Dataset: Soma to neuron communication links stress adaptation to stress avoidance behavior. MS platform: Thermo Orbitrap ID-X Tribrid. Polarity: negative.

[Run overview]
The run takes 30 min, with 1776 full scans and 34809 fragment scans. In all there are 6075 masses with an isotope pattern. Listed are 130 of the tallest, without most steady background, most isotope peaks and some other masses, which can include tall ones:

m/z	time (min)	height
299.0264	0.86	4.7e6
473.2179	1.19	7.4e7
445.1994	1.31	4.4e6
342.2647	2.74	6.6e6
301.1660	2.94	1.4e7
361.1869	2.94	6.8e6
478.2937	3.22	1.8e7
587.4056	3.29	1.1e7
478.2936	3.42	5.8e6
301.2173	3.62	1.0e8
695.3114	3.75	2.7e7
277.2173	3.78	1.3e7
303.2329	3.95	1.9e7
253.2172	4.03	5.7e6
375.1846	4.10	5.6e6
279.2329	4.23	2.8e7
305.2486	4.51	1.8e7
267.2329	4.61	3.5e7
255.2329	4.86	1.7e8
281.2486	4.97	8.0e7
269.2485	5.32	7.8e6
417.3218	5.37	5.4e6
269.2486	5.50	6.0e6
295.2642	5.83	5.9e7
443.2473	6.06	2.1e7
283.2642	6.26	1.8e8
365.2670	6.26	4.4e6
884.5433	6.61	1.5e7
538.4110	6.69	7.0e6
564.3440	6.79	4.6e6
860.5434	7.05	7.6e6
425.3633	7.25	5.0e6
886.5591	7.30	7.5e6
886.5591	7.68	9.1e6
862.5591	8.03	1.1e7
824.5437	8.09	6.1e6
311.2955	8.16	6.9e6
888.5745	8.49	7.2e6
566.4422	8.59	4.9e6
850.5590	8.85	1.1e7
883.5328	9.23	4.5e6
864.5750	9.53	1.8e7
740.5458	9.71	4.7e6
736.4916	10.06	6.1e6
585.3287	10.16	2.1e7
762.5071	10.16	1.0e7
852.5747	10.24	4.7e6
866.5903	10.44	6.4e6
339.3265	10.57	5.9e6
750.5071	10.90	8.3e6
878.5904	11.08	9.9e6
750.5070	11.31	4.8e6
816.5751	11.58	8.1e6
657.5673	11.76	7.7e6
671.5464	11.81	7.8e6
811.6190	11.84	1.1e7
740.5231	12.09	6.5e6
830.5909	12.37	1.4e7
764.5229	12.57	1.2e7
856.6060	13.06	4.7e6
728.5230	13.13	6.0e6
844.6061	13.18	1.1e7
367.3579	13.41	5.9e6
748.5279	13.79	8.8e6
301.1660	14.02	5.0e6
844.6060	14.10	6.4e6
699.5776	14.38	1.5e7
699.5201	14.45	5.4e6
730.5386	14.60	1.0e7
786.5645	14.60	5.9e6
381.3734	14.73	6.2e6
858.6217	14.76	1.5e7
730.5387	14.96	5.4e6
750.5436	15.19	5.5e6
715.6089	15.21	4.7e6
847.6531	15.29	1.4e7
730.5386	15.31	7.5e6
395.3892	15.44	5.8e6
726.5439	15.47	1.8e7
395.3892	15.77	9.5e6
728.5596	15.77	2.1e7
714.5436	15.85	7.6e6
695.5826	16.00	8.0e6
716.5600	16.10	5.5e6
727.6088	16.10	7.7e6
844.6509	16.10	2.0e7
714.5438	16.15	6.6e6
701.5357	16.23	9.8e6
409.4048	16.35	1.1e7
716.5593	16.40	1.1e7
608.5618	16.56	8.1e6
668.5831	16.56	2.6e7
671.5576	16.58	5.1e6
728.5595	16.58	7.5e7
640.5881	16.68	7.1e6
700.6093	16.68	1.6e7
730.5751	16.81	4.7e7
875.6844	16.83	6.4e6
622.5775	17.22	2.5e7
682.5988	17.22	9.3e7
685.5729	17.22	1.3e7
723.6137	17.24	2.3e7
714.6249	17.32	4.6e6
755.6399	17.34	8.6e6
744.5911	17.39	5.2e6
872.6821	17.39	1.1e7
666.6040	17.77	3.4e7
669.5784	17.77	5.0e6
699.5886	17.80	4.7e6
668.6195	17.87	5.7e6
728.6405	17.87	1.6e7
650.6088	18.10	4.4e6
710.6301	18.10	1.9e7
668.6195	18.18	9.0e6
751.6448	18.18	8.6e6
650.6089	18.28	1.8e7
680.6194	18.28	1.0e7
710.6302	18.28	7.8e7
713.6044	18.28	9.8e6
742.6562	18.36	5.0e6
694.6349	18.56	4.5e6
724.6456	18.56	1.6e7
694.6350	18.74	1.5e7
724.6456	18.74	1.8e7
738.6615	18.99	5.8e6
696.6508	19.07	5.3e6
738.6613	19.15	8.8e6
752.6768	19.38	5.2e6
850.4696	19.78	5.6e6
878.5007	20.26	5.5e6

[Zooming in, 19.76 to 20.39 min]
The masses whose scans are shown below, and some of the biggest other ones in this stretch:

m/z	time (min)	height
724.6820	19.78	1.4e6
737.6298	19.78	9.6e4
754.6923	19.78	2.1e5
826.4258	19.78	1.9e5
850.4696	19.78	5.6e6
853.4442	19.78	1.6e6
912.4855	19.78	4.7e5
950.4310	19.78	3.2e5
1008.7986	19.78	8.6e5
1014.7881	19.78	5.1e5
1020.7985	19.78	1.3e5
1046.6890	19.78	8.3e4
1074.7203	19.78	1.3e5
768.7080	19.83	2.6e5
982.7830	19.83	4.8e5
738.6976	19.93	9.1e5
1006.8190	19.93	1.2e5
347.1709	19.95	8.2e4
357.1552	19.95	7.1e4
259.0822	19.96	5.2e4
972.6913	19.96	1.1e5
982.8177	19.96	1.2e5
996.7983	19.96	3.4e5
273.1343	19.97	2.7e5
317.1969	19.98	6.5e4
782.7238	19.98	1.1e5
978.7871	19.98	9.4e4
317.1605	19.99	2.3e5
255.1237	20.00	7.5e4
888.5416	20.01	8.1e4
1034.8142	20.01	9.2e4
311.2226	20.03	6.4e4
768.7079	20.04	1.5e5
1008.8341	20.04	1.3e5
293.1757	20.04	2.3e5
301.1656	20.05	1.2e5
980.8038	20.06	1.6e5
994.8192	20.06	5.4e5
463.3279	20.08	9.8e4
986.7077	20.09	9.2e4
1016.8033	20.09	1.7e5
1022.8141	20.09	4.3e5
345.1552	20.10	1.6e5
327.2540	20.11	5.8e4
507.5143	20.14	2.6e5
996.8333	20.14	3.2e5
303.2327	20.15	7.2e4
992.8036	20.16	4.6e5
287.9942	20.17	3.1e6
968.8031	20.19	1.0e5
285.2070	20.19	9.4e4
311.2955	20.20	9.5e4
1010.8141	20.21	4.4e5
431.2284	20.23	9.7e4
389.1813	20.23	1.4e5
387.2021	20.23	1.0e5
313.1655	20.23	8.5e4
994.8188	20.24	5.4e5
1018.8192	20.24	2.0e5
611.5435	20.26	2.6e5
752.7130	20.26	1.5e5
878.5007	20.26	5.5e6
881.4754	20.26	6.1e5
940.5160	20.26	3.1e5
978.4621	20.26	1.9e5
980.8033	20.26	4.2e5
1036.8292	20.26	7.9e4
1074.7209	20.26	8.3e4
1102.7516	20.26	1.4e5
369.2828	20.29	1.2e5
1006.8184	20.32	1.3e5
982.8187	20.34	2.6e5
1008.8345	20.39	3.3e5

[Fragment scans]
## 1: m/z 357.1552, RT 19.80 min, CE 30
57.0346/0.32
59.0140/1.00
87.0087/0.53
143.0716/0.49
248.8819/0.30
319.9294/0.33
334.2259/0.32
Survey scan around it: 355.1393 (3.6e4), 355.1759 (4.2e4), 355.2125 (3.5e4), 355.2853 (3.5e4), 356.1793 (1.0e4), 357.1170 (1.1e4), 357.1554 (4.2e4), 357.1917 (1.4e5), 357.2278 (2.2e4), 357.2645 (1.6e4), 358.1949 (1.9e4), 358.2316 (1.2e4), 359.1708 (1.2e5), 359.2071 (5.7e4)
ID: The ion is C17H25O8-. Confidence 0.96.
Assigned peaks:
- m/z 57.0346 C3H5O-
- m/z 59.0140 C2H3O2-
- m/z 87.0087 C3H3O3-
- m/z 143.0716 C7H11O3-

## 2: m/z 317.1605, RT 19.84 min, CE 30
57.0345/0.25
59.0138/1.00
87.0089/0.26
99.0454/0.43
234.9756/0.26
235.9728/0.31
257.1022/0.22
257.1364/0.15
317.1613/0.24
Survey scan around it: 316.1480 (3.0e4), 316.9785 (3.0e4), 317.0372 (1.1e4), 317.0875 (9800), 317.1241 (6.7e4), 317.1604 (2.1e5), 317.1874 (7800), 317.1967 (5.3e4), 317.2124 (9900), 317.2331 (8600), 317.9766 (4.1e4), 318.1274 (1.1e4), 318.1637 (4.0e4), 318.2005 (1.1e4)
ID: Best ion formula, uncertain: C15H25O7-. Confidence 0.84.
Assigned peaks:
- m/z 57.0345 C3H5O-
- m/z 59.0138 C2H3O2-
- m/z 87.0089 C3H3O3-
- m/z 99.0454 C5H7O2-
- m/z 257.1022 C12H17O6-
- m/z 317.1613 precursor

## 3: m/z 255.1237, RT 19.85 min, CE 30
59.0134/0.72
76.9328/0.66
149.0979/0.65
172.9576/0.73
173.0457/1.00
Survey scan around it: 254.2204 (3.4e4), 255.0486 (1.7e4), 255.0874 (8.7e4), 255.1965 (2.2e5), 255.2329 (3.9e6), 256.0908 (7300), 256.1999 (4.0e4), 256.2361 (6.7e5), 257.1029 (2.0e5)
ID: Best ion formula, uncertain: C13H19O5-. Confidence 0.85. The spectrum may be mixed.
Assigned peaks:
- m/z 59.0134 C2H3O2-
- m/z 149.0979 C10H13O-
- m/z 173.0457 C7H9O5-

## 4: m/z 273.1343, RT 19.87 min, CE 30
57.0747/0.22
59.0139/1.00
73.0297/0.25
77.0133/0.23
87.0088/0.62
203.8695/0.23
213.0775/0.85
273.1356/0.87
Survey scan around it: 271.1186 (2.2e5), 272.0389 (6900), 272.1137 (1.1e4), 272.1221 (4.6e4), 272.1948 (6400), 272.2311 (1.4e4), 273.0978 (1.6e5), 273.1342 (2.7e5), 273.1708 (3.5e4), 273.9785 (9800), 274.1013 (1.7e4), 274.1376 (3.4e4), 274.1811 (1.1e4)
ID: The ion is C13H21O6-. Confidence 0.99.
Assigned peaks:
- m/z 59.0139 C2H3O2-
- m/z 73.0297 C3H5O2-
- m/z 87.0088 C3H3O3-
- m/z 213.0775 C10H13O5-
- m/z 273.1356 precursor

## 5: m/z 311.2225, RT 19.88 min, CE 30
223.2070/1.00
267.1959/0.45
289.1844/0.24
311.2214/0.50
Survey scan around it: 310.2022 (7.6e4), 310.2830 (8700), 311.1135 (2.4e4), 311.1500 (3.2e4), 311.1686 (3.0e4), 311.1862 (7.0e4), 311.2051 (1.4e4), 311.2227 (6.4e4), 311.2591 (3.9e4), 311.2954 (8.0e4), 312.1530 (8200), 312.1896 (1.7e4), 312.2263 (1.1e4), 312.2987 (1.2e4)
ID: The ion is C18H31O4-. Confidence 0.98.
Assigned peaks:
- m/z 223.2070 C15H27O-
- m/z 267.1959 C16H27O3-
- m/z 311.2214 precursor

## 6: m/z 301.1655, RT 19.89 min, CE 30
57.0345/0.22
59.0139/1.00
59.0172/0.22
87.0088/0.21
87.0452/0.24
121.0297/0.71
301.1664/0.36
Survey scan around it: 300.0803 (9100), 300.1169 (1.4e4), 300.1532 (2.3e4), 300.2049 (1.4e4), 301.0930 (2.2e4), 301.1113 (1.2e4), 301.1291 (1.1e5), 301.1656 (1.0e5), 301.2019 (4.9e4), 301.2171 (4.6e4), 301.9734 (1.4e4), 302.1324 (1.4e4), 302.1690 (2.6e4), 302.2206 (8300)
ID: The ion is C15H25O6-. Confidence 0.99.
Assigned peaks:
- m/z 57.0345 C3H5O-
- m/z 59.0139 C2H3O2-
- m/z 87.0088 C3H3O3-
- m/z 87.0452 C4H7O2-
- m/z 121.0297 C7H5O2-
- m/z 301.1664 precursor

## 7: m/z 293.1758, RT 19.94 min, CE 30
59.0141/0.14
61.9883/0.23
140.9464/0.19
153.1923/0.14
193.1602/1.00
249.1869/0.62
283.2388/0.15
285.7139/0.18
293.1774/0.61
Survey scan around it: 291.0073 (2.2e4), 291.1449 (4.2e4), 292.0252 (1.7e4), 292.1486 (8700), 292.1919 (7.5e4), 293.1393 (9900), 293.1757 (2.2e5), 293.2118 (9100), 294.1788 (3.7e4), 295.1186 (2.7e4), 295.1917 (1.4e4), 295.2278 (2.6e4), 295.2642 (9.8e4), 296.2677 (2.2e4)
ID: The ion is C17H25O4-. Confidence 0.99.
Assigned peaks:
- m/z 59.0141 C2H3O2-
- m/z 193.1602 C13H21O-
- m/z 249.1869 C16H25O2-
- m/z 293.1774 precursor

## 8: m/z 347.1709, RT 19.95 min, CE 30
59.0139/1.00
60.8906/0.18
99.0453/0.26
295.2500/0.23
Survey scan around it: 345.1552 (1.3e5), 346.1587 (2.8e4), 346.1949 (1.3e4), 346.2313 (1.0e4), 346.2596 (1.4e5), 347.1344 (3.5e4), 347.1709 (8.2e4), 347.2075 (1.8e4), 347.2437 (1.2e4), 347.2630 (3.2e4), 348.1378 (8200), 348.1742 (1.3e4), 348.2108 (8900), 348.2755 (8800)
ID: The ion is C16H27O8-. Confidence 0.97.
Assigned peaks:
- m/z 59.0139 C2H3O2-
- m/z 99.0453 C5H7O2-

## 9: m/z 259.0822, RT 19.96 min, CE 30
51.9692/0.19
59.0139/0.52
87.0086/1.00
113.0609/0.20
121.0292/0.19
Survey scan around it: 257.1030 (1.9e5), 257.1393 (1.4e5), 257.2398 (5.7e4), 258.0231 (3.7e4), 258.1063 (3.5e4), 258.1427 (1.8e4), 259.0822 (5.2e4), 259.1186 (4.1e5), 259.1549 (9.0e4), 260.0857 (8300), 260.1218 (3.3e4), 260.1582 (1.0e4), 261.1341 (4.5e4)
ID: The ion is C11H15O7-. Confidence 0.99.
Ranked candidates for C10H14O5 [M+HCOO]-:
- COC(=O)C1=CC(O)CC(OC(C)=O)C1 (0.13)
- dimethyl 7-oxabicyclo[4.1.0]heptane-3,4-dicarboxylate, COC(=O)C1CC2OC2CC1C(=O)OC (0.05)
- CC(=O)OC1C=CC(OC(C)=O)C(O)C1 (0.03)
- other (0.79)
Assigned peaks:
- m/z 59.0139 C2H3O2-
- m/z 87.0086 C3H3O3-
- m/z 113.0609 C6H9O2-
- m/z 121.0292 C7H5O2-

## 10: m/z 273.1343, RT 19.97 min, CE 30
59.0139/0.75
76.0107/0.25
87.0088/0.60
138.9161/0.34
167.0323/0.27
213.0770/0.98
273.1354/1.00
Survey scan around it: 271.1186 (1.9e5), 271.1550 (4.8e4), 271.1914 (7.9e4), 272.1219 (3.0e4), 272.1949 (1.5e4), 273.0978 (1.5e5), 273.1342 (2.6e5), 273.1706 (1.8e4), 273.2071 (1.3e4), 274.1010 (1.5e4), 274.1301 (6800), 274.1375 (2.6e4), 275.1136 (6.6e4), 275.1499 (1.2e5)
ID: The ion is C13H21O6-. Confidence 0.99.
Assigned peaks:
- m/z 59.0139 C2H3O2-
- m/z 87.0088 C3H3O3-
- m/z 213.0770 C10H13O5-
- m/z 273.1354 precursor

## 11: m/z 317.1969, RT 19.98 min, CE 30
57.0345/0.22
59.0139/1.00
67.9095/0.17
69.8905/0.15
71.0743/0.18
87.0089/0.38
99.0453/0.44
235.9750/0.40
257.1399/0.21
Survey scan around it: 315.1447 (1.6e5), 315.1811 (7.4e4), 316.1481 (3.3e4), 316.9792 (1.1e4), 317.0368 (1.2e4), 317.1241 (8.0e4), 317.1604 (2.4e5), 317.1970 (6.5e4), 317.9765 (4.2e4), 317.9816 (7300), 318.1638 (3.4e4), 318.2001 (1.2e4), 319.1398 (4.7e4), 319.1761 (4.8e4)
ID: The ion is C16H29O6-. Confidence 0.98.
Assigned peaks:
- m/z 57.0345 C3H5O-
- m/z 59.0139 C2H3O2-
- m/z 87.0089 C3H3O3-
- m/z 99.0453 C5H7O2-
- m/z 257.1399 C13H21O5-

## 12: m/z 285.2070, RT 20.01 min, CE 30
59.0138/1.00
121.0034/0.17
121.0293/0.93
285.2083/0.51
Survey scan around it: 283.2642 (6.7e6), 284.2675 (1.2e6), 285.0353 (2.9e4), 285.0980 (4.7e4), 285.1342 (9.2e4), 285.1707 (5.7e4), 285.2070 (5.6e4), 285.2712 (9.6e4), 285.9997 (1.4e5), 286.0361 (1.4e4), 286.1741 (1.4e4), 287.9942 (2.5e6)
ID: The ion is C16H29O4-. Confidence 0.96.
Assigned peaks:
- m/z 59.0138 C2H3O2-
- m/z 121.0293 C7H5O2-
- m/z 285.2083 precursor

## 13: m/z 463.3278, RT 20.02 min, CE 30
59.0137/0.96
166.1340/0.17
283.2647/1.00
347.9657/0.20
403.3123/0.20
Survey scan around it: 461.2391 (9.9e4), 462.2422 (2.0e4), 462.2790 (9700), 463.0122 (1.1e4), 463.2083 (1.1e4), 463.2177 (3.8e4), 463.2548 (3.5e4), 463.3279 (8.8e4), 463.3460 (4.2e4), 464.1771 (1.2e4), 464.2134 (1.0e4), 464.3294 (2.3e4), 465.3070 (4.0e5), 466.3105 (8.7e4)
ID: The ion is C24H47O8-. This ion alone may not settle the call. Confidence 0.91.
Assigned peaks:
- m/z 59.0137 C2H3O2-
- m/z 283.2647 C18H35O2-

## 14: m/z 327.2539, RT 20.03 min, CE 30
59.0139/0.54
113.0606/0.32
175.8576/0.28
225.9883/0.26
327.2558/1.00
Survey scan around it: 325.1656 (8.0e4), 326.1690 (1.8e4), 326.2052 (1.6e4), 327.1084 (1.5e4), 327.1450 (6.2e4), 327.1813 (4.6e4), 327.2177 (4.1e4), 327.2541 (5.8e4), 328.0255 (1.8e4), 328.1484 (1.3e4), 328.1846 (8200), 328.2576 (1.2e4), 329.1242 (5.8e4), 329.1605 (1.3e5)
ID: The ion is C19H35O4-. Confidence 0.92.
Assigned peaks:
- m/z 59.0139 C2H3O2-
- m/z 113.0606 C6H9O2-
- m/z 327.2558 precursor

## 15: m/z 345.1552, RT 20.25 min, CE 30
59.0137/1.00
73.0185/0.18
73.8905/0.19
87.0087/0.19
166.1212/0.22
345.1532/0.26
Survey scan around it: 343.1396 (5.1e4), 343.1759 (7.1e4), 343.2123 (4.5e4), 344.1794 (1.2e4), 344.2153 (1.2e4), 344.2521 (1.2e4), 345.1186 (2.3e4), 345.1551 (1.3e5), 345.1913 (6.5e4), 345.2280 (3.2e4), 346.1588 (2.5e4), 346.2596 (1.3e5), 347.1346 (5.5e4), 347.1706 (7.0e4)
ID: Best ion formula, uncertain: C16H25O8-. Confidence 0.70.
Assigned peaks:
- m/z 59.0137 C2H3O2-
- m/z 87.0087 C3H3O3-
- m/z 345.1532 precursor

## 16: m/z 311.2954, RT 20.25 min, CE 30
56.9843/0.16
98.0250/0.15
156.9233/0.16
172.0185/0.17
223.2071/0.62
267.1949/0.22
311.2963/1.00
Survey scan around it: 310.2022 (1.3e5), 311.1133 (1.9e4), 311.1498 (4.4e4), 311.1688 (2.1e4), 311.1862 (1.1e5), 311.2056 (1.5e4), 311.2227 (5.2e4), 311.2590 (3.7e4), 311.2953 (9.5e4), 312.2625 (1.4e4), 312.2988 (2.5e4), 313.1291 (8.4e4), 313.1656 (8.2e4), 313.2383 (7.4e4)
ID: Best ion formula, uncertain: C20H39O2-. The spectrum may be mixed.

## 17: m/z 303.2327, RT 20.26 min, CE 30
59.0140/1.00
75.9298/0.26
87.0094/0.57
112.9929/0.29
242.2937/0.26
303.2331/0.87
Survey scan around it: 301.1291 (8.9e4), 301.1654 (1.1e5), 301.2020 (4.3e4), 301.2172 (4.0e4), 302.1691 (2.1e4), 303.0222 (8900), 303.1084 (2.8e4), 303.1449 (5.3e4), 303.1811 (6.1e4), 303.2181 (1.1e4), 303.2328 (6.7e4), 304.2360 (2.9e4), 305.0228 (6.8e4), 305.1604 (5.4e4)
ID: Best ion formula, uncertain: C20H31O2-. May be an in-source fragment. The spectrum may be mixed.

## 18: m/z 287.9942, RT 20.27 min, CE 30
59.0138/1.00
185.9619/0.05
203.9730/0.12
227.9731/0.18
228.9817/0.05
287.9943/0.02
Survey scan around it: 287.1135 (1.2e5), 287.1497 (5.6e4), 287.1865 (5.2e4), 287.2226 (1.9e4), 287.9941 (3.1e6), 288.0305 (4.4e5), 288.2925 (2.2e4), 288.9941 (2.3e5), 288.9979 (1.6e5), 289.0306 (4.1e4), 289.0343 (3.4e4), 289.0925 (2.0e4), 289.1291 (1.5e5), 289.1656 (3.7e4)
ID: Candidate ion formulas, none certain: C8H8N3O5P2- 0.54. If right, neutral C8H9N3O5P2, [M-H]-. If C8H8N3O5P2-: peaks explained: 227.9731 C6H4N3O3P2-, 203.9730 C4H4N3O3P2-, 59.0138 C2H3O2-. Mass differences fit C2H4O2 to 227.9731.

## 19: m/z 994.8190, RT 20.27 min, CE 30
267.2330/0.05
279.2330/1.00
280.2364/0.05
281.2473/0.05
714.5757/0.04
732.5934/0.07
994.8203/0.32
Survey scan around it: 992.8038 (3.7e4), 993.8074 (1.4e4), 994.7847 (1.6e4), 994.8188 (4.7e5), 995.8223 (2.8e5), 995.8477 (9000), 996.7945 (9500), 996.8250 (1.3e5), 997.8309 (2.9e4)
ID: Ion C59H113NO8P-, likely [M-H]- of C59H114NO8P; structure open. Confidence 0.97. Class: Glycerophospholipids.
Ranked candidates for C59H114NO8P [M-H]-:
- CCCCCC=CCC=CCCCCCCCC(=O)OC(COCCCCCCCCCCCCCCCCCC)COP(=O)(O)OCCNC(=O)CCCCCCCCCCCCCCCCC (0.25)
- CCCCCC=CCC=CCCCCCCCC(=O)OC(COCCCCCCCCCCCCCCCCCCCC)COP(=O)(O)OCCNC(=O)CCCCCCCCCCCCCCC (0.20)
- other (0.55)
Assigned peaks:
- m/z 267.2330 C17H31O2-
- m/z 279.2330 C18H31O2-
- m/z 732.5934 C41H83NO7P-
- m/z 994.8203 precursor

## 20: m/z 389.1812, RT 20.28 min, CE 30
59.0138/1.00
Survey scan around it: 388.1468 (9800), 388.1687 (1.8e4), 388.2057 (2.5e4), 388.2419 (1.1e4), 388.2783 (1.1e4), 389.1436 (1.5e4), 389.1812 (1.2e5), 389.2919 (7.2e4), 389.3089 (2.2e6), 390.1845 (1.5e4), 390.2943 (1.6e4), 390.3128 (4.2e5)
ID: Best ion formula, uncertain: C18H29O9-. Confidence 0.62. The spectrum may be mixed.
Assigned peaks:
- m/z 59.0138 C2H3O2-

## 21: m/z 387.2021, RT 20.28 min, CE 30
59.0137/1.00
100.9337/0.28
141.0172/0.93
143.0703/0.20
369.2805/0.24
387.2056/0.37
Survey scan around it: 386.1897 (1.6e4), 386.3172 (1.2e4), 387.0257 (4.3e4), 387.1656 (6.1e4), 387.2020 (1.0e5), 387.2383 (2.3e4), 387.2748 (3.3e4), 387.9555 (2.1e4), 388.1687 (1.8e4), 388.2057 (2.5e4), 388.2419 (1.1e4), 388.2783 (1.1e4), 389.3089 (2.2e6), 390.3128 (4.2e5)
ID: Best ion formula, uncertain: C19H31O8-. This scan alone may not settle the call. The spectrum may be mixed.

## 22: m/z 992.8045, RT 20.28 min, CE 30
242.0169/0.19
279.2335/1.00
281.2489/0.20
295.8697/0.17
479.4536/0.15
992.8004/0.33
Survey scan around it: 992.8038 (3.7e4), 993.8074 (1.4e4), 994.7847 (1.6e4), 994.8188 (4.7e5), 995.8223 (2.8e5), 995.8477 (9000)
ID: Ion C59H111NO8P-, likely [M-H]- of C59H112NO8P; structure open. Confidence 0.71.
Assigned peaks:
- m/z 279.2335 C18H31O2-
- m/z 281.2489 C18H33O2-
- m/z 992.8004 precursor

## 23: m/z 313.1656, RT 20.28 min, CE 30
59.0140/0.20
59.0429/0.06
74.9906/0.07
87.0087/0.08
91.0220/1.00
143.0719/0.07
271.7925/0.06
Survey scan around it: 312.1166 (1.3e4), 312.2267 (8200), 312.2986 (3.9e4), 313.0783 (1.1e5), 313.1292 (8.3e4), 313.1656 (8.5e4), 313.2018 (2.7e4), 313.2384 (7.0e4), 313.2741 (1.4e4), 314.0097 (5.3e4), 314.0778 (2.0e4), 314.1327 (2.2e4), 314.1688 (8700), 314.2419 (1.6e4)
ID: Best ion formula, uncertain: C16H25O6-. This ion alone may not settle the call. Much of the strong signal is not assigned to this ion. The spectrum may be mixed.

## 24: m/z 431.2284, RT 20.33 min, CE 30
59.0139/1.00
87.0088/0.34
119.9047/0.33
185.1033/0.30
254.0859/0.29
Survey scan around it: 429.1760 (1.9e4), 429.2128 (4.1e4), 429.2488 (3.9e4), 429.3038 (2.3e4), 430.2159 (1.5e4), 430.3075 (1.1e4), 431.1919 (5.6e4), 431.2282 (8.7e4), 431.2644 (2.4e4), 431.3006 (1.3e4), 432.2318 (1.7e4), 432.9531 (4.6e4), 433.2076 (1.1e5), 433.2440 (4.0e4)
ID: The ion is C21H35O9-. This scan alone may not settle the call. Confidence 0.96. The spectrum may be mixed.
Assigned peaks:
- m/z 59.0139 C2H3O2-
- m/z 87.0088 C3H3O3-

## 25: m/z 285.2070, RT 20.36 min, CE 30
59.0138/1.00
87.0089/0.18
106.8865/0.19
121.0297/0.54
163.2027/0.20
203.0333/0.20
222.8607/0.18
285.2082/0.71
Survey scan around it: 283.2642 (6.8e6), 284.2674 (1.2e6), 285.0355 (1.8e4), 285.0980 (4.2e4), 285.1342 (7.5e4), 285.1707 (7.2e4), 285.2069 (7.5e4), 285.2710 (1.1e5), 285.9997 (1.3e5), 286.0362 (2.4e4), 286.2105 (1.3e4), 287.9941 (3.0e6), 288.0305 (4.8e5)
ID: The ion is C16H29O4-. Confidence 1.00.
Assigned peaks:
- m/z 59.0138 C2H3O2-
- m/z 87.0089 C3H3O3-
- m/z 121.0297 C7H5O2-
- m/z 285.2082 precursor

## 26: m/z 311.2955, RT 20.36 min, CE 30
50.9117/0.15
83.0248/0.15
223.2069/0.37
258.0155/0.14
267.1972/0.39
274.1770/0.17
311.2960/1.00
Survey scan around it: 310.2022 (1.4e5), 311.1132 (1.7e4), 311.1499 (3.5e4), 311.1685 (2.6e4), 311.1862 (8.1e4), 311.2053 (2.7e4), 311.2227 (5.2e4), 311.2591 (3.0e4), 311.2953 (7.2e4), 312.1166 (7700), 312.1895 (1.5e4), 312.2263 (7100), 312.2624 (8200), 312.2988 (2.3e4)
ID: Best ion formula, uncertain: C20H39O2-. The spectrum may be mixed.

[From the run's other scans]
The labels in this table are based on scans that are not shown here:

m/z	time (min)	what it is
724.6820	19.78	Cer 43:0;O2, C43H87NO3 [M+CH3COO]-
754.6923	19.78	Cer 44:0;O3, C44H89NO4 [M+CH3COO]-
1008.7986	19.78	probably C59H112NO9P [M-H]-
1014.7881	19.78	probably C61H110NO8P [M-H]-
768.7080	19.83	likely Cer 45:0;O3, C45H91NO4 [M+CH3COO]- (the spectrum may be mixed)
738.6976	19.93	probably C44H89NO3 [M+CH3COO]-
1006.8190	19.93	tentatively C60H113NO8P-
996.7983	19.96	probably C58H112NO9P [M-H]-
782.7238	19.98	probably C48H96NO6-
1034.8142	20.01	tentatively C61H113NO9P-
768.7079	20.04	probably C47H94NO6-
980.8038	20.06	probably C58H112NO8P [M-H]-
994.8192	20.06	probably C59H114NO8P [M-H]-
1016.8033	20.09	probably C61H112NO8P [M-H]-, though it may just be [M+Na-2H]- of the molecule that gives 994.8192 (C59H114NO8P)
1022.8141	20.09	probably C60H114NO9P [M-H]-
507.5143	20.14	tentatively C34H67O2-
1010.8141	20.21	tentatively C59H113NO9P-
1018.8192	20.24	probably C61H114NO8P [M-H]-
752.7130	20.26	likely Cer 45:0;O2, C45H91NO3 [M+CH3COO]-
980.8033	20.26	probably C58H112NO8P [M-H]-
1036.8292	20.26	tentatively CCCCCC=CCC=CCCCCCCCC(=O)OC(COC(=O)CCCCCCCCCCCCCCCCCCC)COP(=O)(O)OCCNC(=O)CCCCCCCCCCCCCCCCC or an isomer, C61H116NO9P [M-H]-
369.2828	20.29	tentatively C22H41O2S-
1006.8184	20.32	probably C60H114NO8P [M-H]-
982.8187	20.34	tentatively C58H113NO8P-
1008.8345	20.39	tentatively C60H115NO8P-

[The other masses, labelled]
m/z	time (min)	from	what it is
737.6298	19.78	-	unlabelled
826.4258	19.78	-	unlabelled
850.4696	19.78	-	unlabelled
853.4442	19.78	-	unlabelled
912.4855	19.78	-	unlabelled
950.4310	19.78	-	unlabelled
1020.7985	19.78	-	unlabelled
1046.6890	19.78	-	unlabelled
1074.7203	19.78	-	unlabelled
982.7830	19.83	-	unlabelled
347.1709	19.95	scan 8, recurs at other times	C16H27O8- (perhaps background, or a peak's tail)
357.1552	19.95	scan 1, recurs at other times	C17H25O8- (perhaps background, or a peak's tail)
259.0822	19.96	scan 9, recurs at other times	C11H15O7- (perhaps background, or a peak's tail)
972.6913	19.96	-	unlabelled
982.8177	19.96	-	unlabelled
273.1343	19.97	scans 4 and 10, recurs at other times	C13H21O6- (perhaps background, or a peak's tail)
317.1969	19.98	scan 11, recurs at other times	C16H29O6- (perhaps background, or a peak's tail)
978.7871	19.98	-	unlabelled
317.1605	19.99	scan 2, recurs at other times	tentatively C15H25O7- (perhaps background, or a peak's tail)
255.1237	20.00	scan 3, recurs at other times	tentatively C13H19O5- (the spectrum may be mixed) (perhaps background, or a peak's tail)
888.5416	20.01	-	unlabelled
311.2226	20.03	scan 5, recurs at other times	C18H31O4- (perhaps background, or a peak's tail)
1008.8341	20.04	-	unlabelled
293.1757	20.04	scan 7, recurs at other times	C17H25O4- (perhaps background, or a peak's tail)
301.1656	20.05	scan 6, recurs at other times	C15H25O6- (perhaps background, or a peak's tail)
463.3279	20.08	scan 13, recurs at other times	probably C24H47O8- (perhaps background, or a peak's tail)
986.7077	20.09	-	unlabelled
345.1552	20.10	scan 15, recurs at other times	tentatively C16H25O8- (perhaps background, or a peak's tail)
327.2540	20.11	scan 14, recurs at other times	C19H35O4- (perhaps background, or a peak's tail)
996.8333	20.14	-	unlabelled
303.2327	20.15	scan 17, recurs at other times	tentatively C20H31O2- (the spectrum may be mixed) (perhaps background, or a peak's tail)
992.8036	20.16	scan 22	probably C59H112NO8P [M-H]-
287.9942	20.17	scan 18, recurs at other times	unlabelled (perhaps background, or a peak's tail)
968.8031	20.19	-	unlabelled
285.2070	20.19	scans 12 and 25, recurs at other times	C16H29O4- (perhaps background, or a peak's tail)
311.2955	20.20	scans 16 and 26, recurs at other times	tentatively C20H39O2- (the spectrum may be mixed) (perhaps background, or a peak's tail)
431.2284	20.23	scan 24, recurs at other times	probably C21H35O9- (the spectrum may be mixed) (perhaps background, or a peak's tail)
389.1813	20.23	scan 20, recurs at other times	tentatively C18H29O9- (the spectrum may be mixed) (perhaps background, or a peak's tail)
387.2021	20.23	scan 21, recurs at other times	tentatively C19H31O8- (the spectrum may be mixed) (perhaps background, or a peak's tail)
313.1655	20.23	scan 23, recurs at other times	tentatively C16H25O6- (the spectrum may be mixed) (perhaps background, or a peak's tail)
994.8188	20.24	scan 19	probably C59H114NO8P [M-H]-
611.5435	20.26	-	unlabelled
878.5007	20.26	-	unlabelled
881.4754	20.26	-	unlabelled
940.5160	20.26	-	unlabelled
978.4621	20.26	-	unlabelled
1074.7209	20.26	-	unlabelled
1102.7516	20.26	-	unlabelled